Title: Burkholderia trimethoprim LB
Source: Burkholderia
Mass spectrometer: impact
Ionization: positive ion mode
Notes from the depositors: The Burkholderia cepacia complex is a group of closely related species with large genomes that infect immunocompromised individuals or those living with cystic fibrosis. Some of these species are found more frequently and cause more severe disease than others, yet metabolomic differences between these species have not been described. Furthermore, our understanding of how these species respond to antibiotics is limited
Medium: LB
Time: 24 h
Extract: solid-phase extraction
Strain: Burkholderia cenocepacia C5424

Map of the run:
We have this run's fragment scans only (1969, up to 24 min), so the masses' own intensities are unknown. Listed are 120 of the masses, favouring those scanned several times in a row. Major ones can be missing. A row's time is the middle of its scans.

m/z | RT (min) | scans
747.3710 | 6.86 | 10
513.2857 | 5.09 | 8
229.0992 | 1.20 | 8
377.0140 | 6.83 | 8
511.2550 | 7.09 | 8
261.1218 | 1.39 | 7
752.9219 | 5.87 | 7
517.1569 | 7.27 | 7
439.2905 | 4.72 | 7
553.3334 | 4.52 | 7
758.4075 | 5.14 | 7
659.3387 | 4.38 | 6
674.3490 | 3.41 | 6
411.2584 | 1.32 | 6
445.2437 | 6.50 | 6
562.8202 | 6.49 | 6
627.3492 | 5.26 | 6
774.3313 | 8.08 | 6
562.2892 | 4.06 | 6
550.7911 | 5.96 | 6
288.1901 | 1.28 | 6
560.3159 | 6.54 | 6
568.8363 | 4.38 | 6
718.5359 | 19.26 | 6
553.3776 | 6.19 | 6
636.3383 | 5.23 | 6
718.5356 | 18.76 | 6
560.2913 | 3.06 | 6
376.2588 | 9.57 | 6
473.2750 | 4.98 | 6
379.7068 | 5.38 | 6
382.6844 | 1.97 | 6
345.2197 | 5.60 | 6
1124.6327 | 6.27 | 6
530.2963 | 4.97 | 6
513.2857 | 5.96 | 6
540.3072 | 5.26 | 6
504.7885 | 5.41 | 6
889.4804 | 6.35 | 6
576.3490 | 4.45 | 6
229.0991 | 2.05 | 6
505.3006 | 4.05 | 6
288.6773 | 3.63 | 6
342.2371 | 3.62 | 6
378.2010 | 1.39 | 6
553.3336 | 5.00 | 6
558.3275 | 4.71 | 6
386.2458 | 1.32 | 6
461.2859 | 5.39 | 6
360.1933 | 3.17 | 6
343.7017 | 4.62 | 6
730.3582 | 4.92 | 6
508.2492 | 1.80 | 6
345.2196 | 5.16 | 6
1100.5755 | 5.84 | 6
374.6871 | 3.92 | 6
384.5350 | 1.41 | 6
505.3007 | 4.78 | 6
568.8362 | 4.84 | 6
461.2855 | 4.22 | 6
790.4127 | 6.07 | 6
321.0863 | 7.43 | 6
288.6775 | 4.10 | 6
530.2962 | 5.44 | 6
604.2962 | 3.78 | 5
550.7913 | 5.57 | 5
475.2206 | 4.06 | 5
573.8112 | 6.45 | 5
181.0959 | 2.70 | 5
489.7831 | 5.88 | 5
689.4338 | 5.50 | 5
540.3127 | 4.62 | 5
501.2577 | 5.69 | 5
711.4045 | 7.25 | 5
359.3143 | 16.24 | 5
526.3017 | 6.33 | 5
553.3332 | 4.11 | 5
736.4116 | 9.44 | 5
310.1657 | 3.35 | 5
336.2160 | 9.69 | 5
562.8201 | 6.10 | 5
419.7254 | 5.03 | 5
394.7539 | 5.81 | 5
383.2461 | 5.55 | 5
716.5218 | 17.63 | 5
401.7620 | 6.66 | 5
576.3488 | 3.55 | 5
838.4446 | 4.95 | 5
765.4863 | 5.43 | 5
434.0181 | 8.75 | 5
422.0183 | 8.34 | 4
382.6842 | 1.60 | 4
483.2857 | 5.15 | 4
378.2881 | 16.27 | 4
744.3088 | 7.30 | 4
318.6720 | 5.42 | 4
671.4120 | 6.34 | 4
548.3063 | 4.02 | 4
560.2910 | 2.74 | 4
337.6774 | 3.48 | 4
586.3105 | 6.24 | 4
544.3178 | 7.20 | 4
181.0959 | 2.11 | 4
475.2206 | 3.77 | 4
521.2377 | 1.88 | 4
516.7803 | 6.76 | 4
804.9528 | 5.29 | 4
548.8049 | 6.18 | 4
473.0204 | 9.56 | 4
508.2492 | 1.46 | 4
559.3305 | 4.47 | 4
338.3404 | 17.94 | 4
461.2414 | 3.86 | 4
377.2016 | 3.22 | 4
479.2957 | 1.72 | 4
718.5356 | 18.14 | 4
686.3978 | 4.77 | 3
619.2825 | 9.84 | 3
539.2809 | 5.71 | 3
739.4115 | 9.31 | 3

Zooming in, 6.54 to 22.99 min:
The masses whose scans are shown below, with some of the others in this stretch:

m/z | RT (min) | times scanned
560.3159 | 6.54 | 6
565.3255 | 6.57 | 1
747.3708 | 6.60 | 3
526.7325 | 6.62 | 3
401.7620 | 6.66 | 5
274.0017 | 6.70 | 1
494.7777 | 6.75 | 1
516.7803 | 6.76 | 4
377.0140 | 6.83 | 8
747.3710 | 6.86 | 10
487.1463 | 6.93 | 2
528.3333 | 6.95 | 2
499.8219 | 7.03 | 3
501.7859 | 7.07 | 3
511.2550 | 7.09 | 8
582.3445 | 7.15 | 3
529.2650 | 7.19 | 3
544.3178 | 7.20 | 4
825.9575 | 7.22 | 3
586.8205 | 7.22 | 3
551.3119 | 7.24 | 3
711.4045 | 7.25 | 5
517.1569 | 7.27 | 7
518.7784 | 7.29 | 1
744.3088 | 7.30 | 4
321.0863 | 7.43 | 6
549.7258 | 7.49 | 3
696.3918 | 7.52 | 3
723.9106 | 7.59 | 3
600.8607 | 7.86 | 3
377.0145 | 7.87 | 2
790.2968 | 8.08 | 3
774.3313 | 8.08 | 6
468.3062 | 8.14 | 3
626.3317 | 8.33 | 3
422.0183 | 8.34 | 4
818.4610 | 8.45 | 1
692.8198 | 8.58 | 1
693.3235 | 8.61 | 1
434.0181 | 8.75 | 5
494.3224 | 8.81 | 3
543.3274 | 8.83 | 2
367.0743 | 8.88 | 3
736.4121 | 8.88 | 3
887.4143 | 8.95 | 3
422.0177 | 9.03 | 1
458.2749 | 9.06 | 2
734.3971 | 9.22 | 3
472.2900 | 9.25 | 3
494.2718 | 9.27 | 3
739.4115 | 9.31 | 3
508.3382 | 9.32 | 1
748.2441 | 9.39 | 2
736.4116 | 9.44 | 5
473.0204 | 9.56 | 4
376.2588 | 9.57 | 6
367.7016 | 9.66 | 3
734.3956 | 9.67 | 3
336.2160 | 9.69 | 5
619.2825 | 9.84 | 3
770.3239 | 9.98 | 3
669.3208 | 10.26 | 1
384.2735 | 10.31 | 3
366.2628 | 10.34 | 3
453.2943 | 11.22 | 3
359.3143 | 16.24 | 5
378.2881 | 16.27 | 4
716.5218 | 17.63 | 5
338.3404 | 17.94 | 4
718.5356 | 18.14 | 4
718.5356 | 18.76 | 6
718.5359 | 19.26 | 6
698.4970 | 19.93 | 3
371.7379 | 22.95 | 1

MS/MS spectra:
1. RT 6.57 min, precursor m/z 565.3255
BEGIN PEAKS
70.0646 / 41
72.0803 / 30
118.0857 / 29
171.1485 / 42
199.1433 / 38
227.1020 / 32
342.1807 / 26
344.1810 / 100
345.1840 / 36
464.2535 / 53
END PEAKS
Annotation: Small ions: 118.0857 C5H12NO2+, 72.0803 C4H10N+, 70.0646 C4H8N+.

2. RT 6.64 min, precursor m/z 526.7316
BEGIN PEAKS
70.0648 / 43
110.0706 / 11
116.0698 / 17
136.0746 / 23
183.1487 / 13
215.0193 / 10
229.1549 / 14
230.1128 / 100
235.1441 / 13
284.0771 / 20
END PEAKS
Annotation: Small ions: 116.0698 C5H10NO2+, 70.0648 C4H8N+.

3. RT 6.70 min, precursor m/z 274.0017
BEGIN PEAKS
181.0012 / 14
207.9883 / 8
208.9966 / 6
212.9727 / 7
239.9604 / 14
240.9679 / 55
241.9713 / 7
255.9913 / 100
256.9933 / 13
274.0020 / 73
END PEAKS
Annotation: [M+H]+ of C10H11NO2S3, probably 7-hydroxy-5,8-bis(methylsulanyl)-4H-1,4-benzothiazin-3-one, CSc1cc(O)c(SC)c2c1NC(=O)CS2. (p = 0.81). Class: Benzothiazines.
Annotated peaks:
  207.9883: C9H6NOS2+
  239.9604: C9H6NOS3+
  255.9913: C10H10NOS3+ (H2O lost)
  274.0020: precursor
Candidates for C10H11NO2S3 [M+H]+, with the chance of each:
  7-hydroxy-5,8-bis(methylsulanyl)-4H-1,4-benzothiazin-3-one, CSc1cc(O)c(SC)c2c1NC(=O)CS2: 81%
  other: 19%

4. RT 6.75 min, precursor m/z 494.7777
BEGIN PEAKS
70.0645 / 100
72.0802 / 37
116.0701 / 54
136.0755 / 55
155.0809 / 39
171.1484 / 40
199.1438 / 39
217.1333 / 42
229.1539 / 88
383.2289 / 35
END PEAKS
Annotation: Small ions: 116.0701 C5H10NO2+, 72.0802 C4H10N+, 70.0645 C4H8N+.

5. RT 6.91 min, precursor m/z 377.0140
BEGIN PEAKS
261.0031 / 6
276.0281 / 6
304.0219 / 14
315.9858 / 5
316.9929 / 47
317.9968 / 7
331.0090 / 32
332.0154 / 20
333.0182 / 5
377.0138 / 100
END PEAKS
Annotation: Mass differences fit CH2O2 to 331.0090, C2H4O2 to 316.9929.

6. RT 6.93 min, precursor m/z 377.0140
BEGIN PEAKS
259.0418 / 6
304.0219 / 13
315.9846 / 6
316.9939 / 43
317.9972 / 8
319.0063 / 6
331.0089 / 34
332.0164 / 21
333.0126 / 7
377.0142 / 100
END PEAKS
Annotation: Mass differences fit CH2O2 to 331.0089, C2H4O2 to 316.9939. Formula candidates: C10H15KN2O9P+ 0.16.

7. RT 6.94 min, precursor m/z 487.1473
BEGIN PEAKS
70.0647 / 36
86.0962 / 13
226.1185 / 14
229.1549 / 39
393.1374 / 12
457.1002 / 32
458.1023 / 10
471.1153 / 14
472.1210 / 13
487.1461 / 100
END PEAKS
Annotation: Small ions: 86.0962 C5H12N+, 70.0647 C4H8N+.

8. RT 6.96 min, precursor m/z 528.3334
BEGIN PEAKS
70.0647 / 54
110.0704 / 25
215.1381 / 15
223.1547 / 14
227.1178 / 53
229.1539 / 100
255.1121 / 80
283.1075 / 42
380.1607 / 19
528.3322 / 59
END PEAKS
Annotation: Small ions: 70.0647 C4H8N+.

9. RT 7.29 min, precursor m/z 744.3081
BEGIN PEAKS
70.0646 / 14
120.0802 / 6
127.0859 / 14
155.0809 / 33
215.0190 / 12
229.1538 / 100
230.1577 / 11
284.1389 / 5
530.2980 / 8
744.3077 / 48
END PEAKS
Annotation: Small ions: 120.0802 C8H10N+, 70.0646 C4H8N+.

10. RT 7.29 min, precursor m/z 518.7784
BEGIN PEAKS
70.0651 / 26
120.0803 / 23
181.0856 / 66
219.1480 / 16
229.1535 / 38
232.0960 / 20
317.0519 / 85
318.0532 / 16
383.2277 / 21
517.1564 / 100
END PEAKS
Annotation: Small ions: 120.0803 C8H10N+, 70.0651 C4H8N+.

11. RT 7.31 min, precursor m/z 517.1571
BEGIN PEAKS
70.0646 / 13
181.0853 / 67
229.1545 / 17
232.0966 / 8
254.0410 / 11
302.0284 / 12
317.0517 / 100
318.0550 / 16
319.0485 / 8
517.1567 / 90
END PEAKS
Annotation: Best ion formula, uncertain: C24H29N4O5S2+. (p = 0.77).
Annotated peaks:
  70.0646: C4H8N+
  181.0853: C10H13O3+
  232.0966: C13H14NO3+
  254.0410: C10H12N3OS2+
  302.0284: C15H12NO2S2+
  517.1567: precursor

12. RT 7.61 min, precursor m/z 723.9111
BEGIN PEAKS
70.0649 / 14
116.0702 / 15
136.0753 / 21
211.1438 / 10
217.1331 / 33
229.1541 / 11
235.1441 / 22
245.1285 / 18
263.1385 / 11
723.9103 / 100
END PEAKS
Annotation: Small ions: 116.0702 C5H10NO2+, 70.0649 C4H8N+.

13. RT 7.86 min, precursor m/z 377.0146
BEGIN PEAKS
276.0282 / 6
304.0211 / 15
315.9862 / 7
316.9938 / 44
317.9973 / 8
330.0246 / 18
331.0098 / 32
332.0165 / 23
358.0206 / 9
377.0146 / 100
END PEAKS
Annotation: Mass differences fit CH2O2 to 331.0098, C2H4O2 to 316.9938.

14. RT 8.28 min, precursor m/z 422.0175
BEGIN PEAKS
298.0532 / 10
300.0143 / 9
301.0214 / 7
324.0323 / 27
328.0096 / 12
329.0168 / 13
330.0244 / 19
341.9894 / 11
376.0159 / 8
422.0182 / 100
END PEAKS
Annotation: Formula candidates: C14H16NO10S2+ 0.18.

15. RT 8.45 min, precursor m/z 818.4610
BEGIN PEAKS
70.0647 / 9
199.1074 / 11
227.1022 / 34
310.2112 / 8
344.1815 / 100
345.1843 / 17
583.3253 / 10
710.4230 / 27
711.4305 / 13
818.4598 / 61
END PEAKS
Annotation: Small ions: 70.0647 C4H8N+.

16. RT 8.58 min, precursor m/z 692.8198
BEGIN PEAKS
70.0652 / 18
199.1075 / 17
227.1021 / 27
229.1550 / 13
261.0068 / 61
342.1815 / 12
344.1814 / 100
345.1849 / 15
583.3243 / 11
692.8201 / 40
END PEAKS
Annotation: Small ions: 70.0652 C4H8N+.

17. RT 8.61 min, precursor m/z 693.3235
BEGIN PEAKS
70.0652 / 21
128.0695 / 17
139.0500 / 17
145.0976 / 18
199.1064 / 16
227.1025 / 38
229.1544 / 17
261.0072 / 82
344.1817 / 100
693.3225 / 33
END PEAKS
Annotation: Small ions: 70.0652 C4H8N+.

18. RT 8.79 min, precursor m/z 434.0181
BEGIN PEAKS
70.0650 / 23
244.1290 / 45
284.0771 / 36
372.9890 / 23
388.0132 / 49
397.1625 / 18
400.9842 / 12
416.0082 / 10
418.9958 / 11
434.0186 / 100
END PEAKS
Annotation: Mass differences fit H2O to 416.0082, CH2O2 to 388.0132. Small ions: 70.0650 C4H8N+.

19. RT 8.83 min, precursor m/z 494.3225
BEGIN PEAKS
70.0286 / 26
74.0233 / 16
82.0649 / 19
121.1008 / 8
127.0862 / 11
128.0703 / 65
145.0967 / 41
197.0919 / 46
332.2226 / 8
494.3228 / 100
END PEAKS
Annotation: Best ion formula, uncertain: C26H44N3O6+. (p = 0.82).
Annotated peaks:
  70.0286: C3H4NO+
  74.0233: C2H4NO2+
  82.0649: C5H8N+
  121.1008: C9H13+
  127.0862: C6H11N2O+
  128.0703: C6H10NO2+
  145.0967: C6H13N2O2+
  197.0919: C9H13N2O3+
  494.3228: precursor

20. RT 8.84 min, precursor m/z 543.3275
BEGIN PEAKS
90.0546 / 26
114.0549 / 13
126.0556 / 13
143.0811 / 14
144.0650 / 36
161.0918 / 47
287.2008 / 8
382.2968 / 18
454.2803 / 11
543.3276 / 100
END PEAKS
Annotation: Ion C27H47N2O9+, likely [M+H]+ of C27H46N2O9; structure open. (p = 0.86).
Annotated peaks:
  90.0546: C3H8NO2+
  114.0549: C5H8NO2+
  126.0556: C6H8NO2+
  143.0811: C6H11N2O2+
  144.0650: C6H10NO3+
  161.0918: C6H13N2O3+
  287.2008: C19H27O2+
  543.3276: precursor

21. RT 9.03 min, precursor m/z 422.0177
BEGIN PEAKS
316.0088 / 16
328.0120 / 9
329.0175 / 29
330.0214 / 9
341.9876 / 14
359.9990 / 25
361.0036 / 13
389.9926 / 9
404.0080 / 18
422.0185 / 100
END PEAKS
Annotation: Mass differences fit H2O to 404.0080, CH4O to 389.9926.

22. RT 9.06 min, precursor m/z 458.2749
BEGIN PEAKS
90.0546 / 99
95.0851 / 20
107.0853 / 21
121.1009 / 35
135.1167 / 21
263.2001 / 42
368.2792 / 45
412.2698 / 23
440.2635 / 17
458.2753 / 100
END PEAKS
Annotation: Ion C23H40NO8+, likely [M+H]+ of C23H39NO8; structure open. (p = 0.85).
Annotated peaks:
  90.0546: C3H8NO2+
  95.0851: C7H11+
  107.0853: C8H11+
  121.1009: C9H13+
  135.1167: C10H15+
  263.2001: C17H27O2+
  368.2792: C21H38NO4+ (C2H2O4 lost)
  412.2698: C22H38NO6+ (CH2O2 lost)
  440.2635: C23H38NO7+ (H2O lost)
  458.2753: precursor

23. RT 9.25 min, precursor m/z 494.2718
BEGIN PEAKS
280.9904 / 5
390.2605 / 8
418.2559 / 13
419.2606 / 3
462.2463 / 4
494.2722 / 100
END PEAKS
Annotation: Ion C24H41NNaO8+, likely [M+Na]+ of C24H41NO8; structure open. (p = 0.73).
Annotated peaks:
  462.2463: C23H37NNaO7+ (CH4O lost)
  494.2722: precursor

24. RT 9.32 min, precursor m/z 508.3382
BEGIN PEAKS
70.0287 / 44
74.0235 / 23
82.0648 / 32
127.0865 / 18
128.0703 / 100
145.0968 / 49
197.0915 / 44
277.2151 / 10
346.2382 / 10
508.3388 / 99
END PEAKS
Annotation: Small ions: 82.0648 C5H8N+, 74.0235 C2H4NO2+, 70.0287 C3H4NO+. Formula candidates: C27H46N3O6+ 0.24.

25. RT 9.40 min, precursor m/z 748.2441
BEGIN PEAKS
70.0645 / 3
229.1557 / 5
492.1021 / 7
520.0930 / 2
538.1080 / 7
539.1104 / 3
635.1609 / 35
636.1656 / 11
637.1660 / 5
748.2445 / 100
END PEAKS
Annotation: Small ions: 70.0645 C4H8N+. Formula candidates: C35H42NO17+ 0.16.

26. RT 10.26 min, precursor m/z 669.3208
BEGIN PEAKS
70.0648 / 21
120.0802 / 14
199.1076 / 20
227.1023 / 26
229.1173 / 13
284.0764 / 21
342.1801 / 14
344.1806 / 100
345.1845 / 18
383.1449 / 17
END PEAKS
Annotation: Small ions: 120.0802 C8H10N+, 70.0648 C4H8N+.

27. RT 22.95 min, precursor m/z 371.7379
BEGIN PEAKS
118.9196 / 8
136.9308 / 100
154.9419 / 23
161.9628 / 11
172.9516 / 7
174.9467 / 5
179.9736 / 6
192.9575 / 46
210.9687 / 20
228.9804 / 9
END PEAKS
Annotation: Reads as inorganic or metal-containing ion. (p = 0.80)

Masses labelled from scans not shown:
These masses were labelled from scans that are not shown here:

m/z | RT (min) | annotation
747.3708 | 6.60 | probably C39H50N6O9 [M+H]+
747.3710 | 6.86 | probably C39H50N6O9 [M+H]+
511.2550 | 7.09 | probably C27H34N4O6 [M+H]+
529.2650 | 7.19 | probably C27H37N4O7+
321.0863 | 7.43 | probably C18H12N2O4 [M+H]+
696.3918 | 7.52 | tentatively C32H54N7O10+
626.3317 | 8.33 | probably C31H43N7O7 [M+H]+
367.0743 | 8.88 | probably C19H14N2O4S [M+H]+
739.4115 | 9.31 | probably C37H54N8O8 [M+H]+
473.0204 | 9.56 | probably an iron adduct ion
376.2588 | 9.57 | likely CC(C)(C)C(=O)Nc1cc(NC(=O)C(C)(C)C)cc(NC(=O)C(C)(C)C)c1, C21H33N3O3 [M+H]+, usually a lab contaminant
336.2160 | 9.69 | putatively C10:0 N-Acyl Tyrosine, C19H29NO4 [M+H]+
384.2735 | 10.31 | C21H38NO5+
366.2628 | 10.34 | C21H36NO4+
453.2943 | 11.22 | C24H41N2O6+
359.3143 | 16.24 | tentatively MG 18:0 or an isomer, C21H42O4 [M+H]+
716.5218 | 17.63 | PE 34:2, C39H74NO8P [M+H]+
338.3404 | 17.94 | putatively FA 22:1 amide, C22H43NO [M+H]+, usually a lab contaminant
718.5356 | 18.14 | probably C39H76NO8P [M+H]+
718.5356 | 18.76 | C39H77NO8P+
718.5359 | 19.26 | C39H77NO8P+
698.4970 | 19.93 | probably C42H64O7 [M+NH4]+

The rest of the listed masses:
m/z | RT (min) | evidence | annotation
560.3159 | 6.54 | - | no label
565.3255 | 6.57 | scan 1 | no label
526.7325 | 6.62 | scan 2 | no label
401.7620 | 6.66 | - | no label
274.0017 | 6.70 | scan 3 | likely 7-hydroxy-5,8-bis(methylsulanyl)-4H-1,4-benzothiazin-3-one, C10H11NO2S3 [M+H]+
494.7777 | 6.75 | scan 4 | no label
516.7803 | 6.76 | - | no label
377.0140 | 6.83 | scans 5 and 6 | no label
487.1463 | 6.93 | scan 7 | no label
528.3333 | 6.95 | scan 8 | no label
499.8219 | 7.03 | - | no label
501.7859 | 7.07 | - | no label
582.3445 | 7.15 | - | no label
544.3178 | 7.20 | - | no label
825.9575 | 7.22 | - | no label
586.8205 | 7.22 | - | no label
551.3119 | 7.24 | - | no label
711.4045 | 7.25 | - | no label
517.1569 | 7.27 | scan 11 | tentatively C24H29N4O5S2+
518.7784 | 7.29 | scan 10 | no label
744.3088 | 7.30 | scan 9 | no label
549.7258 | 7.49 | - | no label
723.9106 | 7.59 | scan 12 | no label
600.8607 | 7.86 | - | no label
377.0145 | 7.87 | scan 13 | no label
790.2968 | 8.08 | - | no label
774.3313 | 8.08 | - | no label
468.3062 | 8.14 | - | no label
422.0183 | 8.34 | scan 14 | no label
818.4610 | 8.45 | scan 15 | no label
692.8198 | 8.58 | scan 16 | no label
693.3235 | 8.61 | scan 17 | no label
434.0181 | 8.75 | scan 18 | no label
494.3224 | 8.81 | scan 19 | tentatively C26H44N3O6+
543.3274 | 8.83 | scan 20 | probably C27H46N2O9 [M+H]+
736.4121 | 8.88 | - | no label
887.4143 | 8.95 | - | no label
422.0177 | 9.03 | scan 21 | no label
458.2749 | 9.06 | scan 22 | probably C23H39NO8 [M+H]+
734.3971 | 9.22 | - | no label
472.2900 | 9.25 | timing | probably [M+H]+ of the molecule that gives 494.2718 (C24H41NO8)
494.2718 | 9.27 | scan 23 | probably C24H41NO8 [M+Na]+
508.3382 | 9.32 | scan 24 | no label
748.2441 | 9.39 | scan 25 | no label
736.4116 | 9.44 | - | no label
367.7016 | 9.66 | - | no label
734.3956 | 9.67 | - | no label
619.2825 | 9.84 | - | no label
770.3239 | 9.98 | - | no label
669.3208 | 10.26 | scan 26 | no label
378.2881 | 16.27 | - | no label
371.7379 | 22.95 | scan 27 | probably an inorganic or metal-containing ion

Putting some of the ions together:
- At 9.27 min, 2 masses probably come from one molecule, C24H41NO8: 494.2718 [M+Na]+ and 472.2900 [M+H]+.